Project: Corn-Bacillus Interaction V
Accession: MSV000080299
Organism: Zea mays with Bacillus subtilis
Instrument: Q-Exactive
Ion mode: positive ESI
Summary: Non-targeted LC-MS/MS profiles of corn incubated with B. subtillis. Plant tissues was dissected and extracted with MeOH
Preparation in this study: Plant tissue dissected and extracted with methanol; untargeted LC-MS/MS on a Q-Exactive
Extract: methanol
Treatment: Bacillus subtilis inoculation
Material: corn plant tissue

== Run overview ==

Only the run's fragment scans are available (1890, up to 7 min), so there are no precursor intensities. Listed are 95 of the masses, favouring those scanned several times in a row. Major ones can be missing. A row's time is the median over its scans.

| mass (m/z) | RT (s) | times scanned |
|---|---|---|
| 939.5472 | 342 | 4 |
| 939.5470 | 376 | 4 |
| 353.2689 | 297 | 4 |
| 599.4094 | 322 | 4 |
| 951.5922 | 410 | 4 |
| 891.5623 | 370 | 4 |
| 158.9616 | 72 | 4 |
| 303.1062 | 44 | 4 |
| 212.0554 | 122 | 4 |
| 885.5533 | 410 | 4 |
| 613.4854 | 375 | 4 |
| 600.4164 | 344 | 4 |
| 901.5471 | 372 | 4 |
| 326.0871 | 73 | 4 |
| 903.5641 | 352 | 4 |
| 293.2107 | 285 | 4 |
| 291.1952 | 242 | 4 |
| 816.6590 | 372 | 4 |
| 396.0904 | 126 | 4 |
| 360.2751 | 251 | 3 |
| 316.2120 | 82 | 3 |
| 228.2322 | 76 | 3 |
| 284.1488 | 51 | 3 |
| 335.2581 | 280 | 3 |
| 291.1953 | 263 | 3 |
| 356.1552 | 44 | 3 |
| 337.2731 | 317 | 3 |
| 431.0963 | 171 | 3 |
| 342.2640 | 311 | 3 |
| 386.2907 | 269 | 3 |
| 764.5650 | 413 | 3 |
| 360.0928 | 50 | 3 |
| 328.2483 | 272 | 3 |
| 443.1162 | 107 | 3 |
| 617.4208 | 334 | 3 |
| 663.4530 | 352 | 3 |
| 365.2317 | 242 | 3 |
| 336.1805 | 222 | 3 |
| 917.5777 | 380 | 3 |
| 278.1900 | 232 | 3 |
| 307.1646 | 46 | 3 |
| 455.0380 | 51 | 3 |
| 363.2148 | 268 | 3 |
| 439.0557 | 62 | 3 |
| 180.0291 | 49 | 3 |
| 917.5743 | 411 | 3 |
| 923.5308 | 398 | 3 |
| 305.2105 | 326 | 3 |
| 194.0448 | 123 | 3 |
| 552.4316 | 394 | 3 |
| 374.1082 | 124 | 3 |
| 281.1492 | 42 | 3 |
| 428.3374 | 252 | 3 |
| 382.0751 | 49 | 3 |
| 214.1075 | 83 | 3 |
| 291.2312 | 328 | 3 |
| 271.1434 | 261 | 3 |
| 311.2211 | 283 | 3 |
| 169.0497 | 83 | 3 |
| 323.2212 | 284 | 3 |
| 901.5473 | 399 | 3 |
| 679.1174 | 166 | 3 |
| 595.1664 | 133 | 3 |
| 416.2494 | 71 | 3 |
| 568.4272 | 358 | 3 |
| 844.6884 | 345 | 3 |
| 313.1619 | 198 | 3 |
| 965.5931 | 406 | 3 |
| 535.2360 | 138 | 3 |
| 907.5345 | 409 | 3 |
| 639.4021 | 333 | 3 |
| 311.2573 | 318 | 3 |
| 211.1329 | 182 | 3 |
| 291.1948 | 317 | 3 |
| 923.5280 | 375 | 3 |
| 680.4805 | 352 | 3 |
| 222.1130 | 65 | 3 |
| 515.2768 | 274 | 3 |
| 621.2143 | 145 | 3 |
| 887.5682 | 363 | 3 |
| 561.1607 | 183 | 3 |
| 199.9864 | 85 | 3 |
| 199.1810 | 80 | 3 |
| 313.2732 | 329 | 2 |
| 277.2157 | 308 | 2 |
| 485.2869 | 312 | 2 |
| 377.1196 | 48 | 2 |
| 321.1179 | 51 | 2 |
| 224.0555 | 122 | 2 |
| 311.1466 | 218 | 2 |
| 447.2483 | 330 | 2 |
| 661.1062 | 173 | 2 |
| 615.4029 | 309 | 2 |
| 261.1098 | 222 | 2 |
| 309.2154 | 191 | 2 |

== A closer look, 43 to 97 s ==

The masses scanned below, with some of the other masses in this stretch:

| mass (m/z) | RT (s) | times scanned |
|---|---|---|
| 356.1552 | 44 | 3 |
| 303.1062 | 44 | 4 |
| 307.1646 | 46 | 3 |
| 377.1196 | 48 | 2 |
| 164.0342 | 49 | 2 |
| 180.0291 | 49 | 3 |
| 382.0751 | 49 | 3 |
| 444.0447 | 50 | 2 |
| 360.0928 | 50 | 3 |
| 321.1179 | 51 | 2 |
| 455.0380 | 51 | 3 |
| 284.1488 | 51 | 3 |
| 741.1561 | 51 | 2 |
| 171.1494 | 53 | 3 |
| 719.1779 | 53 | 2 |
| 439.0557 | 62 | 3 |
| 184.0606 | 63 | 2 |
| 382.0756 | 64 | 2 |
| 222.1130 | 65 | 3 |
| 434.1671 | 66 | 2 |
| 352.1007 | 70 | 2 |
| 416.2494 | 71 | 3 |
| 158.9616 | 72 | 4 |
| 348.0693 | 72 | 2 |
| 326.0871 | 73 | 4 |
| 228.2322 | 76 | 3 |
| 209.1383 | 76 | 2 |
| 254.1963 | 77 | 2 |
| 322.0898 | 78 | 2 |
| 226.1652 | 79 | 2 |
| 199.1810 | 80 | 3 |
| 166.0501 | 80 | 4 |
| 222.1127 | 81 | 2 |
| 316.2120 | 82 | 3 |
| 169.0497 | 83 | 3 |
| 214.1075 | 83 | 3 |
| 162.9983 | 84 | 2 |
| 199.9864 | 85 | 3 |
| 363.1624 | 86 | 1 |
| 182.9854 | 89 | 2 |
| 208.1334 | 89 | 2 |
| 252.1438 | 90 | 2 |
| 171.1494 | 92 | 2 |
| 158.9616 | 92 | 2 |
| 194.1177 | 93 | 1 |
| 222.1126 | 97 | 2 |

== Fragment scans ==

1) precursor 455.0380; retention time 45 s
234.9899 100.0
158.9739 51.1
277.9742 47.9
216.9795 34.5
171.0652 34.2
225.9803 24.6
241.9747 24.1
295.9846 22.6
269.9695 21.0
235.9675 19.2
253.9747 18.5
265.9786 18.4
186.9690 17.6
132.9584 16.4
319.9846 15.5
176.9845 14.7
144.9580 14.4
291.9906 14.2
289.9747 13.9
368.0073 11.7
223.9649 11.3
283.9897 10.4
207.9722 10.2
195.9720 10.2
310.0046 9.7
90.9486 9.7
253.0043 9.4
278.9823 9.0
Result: Reads as inorganic or metal-containing ion.

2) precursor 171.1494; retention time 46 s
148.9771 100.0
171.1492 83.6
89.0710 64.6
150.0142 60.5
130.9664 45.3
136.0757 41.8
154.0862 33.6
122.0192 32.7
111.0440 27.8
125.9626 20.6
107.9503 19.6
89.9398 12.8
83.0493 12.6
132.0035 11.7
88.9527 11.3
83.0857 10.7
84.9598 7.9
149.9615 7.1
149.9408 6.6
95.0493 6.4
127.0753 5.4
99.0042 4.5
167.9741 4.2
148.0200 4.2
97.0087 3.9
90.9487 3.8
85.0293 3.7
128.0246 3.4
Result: Ion formula probably C9H19N2O+. A better scan would help confirm this. Much of the strong signal is not assigned to this ion.

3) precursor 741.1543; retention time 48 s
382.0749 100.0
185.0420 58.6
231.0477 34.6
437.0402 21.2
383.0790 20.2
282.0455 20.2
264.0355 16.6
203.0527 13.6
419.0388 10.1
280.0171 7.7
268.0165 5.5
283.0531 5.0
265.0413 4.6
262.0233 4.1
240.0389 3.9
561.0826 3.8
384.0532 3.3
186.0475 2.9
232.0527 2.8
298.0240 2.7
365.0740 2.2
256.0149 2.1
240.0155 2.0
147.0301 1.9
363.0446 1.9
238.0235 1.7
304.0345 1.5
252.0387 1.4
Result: Ion formula probably C28H34N2NaO20+. Another ion of the same compound would help confirm this.
Peak formulas, by exact mass: 185.0420: C6H10NaO5+ | 203.0527: C6H12NaO6+ | 231.0477: C7H12NaO7+ | 264.0355: C8H10NO9+ | 282.0455: C8H12NO10+ | 419.0388: C8H16N2NaO16+

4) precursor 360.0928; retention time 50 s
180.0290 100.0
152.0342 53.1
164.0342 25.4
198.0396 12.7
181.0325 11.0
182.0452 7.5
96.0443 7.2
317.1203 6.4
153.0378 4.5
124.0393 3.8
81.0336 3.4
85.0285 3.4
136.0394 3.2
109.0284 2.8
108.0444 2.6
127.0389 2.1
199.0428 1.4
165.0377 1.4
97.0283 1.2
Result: [M+H]+ of C14H17NO10; a weak lead is TRIBOA-glucoside, O=C1C(OC2OC(CO)C(O)C(O)C2O)Oc2cc(O)ccc2N1O or something close to it.
Peak formulas, by exact mass: 96.0443: C5H6NO+ | 152.0342: C7H6NO3+ | 164.0342: C8H6NO3+ | 180.0290: C8H6NO4+ | 182.0452: C8H8NO4+ | 198.0396: C8H8NO5+

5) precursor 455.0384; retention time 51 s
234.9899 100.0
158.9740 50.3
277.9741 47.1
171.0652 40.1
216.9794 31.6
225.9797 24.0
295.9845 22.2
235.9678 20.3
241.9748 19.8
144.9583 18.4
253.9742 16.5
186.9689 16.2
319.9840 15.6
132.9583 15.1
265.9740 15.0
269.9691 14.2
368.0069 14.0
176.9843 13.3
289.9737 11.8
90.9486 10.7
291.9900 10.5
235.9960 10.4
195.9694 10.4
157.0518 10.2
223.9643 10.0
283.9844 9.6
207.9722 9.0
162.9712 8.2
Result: Reads as inorganic or metal-containing ion.

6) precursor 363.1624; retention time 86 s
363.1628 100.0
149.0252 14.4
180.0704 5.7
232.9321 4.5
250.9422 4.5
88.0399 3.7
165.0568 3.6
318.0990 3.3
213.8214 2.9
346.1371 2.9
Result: Mass differences fit NH3 to 346.1371. By mass alone: 88.0399 C3H6NO2+.

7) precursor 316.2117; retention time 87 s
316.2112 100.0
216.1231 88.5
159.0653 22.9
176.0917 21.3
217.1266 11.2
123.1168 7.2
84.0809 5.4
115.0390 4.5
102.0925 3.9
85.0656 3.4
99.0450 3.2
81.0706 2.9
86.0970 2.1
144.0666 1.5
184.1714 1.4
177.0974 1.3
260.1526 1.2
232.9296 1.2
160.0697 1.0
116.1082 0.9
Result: [M+H]+ of C16H29NO5; best candidate, uncertain: COC(=O)CCC(=O)OCCN1C(C)(C)CC(O)CC1(C)C.
Peak formulas, by exact mass: 84.0809: C5H10N+ | 115.0390: C5H7O3+ | 123.1168: C9H15+ | 159.0653: C7H11O4+ | 176.0917: C7H14NO4+ | 216.1231: C10H18NO4+ | 316.2112: C16H30NO5+ (precursor)
Possible structures for C16H29NO5 [M+H]+ (probability): COC(=O)CCC(=O)OCCN1C(C)(C)CC(O)CC1(C)C 65% | C=C(CC(=O)OC)OOCCN1C(C)(C)CC(O)CC1(C)C 6% | COC(=O)CCC(=O)OCCN1C(C)(C)CCC(O)C1(C)C 3% | none of these 26%

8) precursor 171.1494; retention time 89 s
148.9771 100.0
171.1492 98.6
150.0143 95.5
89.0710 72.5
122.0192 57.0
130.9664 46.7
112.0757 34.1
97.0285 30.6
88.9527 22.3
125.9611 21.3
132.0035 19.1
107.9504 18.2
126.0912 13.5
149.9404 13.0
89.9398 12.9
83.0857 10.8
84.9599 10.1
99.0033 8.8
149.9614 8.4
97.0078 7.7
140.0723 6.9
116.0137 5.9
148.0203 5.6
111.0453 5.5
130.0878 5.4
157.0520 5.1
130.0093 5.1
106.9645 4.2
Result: Ion formula probably C9H19N2O+. The call may need more than this one scan. Much of the strong signal is not assigned to this ion.

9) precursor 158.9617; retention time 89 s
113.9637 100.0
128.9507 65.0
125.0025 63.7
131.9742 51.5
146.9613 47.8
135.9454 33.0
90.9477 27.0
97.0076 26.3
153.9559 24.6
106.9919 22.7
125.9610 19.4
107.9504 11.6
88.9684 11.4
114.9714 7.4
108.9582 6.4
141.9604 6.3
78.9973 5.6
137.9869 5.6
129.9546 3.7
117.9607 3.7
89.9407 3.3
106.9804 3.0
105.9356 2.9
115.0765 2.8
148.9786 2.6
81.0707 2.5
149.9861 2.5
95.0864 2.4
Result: Reads as salt cluster ion.

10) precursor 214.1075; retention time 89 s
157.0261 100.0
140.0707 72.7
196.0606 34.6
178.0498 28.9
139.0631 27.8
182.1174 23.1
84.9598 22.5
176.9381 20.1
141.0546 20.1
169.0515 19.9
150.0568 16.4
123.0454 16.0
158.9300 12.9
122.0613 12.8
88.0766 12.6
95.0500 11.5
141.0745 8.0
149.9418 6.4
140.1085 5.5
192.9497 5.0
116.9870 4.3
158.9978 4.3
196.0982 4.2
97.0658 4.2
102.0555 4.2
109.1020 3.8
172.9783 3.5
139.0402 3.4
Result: Ion formula C10H16NO4+; adduct and structure open. Much of the strong signal is not assigned to this ion.

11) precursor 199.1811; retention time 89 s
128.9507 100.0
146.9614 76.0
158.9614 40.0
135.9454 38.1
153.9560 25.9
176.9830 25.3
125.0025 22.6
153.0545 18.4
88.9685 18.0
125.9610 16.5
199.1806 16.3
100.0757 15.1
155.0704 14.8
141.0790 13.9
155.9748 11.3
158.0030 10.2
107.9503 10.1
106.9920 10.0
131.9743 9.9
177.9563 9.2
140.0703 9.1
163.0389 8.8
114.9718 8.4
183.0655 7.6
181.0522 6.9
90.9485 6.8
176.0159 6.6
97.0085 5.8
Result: Ion formula probably C11H23N2O+. The call may need more than this one scan. Much of the strong signal is not assigned to this ion.

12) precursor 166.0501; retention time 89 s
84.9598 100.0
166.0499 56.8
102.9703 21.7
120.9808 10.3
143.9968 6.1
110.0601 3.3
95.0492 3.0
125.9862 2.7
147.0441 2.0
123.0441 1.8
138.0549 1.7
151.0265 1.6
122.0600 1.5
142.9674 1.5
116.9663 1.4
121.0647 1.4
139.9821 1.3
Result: Likely calcium adduct ion: CaC2H12N3O3+.

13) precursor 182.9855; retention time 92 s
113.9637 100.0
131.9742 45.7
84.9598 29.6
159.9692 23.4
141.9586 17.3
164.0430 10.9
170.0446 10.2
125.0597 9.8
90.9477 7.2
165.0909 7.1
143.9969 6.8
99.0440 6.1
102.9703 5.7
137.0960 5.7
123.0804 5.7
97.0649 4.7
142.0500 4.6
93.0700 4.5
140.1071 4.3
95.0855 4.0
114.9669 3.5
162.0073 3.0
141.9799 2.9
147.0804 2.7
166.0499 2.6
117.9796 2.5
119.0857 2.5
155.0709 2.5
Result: Reads as inorganic or metal-containing ion.

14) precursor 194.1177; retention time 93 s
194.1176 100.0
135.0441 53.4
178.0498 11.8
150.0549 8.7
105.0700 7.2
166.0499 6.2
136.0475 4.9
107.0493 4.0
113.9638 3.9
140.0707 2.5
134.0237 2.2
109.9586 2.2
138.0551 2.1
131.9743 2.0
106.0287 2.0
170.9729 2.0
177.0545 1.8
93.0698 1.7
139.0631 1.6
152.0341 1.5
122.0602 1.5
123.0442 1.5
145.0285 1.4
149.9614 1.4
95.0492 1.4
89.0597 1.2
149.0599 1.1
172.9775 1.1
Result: C11H16NO2+; most likely C11H15NO2 as [M+H]+. No structure assigned.
Peak formulas, by exact mass: 105.0700: C8H9+ | 107.0493: C7H7O+ | 135.0441: C8H7O2+ | 140.0707: C7H10NO2+ | 150.0549: C8H8NO2+ | 194.1176: C11H16NO2+ (precursor)

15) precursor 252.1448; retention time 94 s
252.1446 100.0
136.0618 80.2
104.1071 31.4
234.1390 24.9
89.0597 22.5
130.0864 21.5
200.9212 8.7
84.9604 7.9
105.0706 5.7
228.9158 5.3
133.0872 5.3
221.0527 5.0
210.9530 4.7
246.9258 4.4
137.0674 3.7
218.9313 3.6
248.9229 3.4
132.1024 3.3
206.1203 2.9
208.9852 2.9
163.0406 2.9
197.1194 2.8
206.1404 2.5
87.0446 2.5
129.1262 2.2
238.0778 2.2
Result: Ion formula probably C10H22NO6+. Another ion of the same compound would help confirm this.

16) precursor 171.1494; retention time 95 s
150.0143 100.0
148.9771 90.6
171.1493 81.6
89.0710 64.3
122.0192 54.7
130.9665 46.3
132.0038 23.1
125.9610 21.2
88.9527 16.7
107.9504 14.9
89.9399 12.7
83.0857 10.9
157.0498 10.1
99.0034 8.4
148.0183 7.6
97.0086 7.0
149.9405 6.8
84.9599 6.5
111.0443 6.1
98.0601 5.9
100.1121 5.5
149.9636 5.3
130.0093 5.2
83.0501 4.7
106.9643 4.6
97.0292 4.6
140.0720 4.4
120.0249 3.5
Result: Ion formula probably C9H19N2O+. The call may need more than this one scan. Much of the strong signal is not assigned to this ion.

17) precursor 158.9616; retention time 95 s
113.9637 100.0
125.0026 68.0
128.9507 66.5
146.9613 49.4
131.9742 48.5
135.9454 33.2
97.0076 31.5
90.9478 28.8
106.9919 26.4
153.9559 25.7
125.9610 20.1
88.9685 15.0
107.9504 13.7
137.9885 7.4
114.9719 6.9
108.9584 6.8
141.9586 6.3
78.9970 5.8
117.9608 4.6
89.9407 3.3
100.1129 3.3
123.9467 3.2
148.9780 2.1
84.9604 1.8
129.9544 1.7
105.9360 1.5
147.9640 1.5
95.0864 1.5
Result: Reads as salt cluster ion.

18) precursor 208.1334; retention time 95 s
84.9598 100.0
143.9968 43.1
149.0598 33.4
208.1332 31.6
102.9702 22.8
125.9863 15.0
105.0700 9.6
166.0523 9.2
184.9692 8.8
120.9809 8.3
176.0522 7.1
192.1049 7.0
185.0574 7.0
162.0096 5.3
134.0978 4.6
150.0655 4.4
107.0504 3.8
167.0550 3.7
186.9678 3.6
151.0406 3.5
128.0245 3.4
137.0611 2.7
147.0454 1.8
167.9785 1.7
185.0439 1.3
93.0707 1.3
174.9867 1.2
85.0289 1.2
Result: Ion formula probably C12H18NO2+. Much of the strong signal is not assigned to this ion.

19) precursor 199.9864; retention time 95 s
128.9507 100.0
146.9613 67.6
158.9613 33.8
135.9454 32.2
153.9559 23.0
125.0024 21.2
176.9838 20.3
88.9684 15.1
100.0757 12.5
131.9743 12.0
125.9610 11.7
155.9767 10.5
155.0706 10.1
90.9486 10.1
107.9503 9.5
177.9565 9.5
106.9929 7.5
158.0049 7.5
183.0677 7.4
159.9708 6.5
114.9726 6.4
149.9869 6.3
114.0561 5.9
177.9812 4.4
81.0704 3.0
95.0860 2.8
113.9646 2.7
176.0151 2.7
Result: Reads as inorganic or metal-containing ion.

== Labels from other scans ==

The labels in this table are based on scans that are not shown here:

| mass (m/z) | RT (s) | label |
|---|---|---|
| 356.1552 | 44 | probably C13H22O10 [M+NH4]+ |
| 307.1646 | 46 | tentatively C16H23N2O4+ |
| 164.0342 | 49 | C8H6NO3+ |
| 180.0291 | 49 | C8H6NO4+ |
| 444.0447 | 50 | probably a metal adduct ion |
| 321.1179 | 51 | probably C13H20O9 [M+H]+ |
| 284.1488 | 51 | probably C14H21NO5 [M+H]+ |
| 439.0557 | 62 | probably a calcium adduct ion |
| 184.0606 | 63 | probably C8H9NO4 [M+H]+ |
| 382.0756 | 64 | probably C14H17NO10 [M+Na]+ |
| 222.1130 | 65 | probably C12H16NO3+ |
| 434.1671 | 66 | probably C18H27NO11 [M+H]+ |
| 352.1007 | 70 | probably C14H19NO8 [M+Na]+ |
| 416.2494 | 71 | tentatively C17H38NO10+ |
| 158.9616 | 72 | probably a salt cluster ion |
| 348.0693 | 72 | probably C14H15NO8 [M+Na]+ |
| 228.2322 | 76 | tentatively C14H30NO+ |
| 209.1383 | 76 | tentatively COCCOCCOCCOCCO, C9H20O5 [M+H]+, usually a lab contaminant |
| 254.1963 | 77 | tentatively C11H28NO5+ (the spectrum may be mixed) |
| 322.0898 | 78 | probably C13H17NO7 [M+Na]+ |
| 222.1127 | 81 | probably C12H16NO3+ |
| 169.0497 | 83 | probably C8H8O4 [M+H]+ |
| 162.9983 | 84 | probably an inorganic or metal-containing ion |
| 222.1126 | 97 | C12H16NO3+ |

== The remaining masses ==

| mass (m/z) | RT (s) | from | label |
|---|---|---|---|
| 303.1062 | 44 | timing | probably [M+H-2H2O]+ of the molecule that gives 356.1552 (C13H22O10) |
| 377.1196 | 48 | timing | probably [M+NH4]+ of the molecule that gives 360.0928 (tentatively TRIBOA-glucoside or an isomer) |
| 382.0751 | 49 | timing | probably [M+Na]+ of the molecule that gives 360.0928 (tentatively TRIBOA-glucoside or an isomer) |
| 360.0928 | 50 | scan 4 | tentatively TRIBOA-glucoside or an isomer, C14H17NO10 [M+H]+ |
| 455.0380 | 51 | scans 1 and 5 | probably an inorganic or metal-containing ion |
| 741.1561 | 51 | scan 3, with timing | probably [2M+Na]+ of the molecule that gives 360.0928 (tentatively TRIBOA-glucoside or an isomer) |
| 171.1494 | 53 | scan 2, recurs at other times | tentatively C9H19N2O+ (the spectrum may be mixed) (perhaps background, or a peak's tail) |
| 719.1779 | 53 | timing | probably [2M+H]+ of the molecule that gives 360.0928 (tentatively TRIBOA-glucoside or an isomer) |
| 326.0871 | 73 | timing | probably [M+H]+ of the molecule that gives 348.0693 (C14H15NO8) |
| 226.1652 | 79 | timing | probably [M+NH4]+ of the molecule that gives 209.1383 (tentatively COCCOCCOCCOCCO), usually a lab contaminant |
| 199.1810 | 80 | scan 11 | tentatively C11H23N2O+ (the spectrum may be mixed) |
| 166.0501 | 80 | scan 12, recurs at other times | probably a calcium adduct ion (perhaps background, or a peak's tail) |
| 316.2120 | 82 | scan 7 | tentatively COC(=O)CCC(=O)OCCN1C(C)(C)CC(O)CC1(C)C, C16H29NO5 [M+H]+, usually a lab contaminant |
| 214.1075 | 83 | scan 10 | probably C10H16NO4+ (the spectrum may be mixed) |
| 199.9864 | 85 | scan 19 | probably an inorganic or metal-containing ion |
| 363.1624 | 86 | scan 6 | not assigned |
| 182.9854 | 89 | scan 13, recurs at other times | probably an inorganic or metal-containing ion (perhaps background, or a peak's tail) |
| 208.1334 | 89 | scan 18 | tentatively C12H18NO2+ (the spectrum may be mixed) |
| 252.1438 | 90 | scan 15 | tentatively C10H22NO6+ |
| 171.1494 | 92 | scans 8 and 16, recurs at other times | tentatively C9H19N2O+ (the spectrum may be mixed) (perhaps background, or a peak's tail) |
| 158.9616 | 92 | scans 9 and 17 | probably a salt cluster ion |
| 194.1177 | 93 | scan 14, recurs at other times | probably C11H15NO2 [M+H]+ (perhaps background, or a peak's tail) |

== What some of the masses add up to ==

- At 44 s, 2 masses probably come from one molecule, C13H22O10: 356.1552 [M+NH4]+ and 303.1062 [M+H-2H2O]+.
- At 50 s, 5 masses probably come from one molecule, tentatively TRIBOA-glucoside or an isomer (C14H17NO10): 360.0928 [M+H]+, 382.0751 [M+Na]+, 377.1196 [M+NH4]+, 719.1779 [2M+H]+ and 741.1561 [2M+Na]+.
- At 72 s, 2 masses probably come from one molecule, C14H15NO8: 348.0693 [M+Na]+ and 326.0871 [M+H]+.
- At 76 s, 2 masses probably come from one molecule, tentatively COCCOCCOCCOCCO (C9H20O5), usually a lab contaminant: 209.1383 [M+H]+ and 226.1652 [M+NH4]+.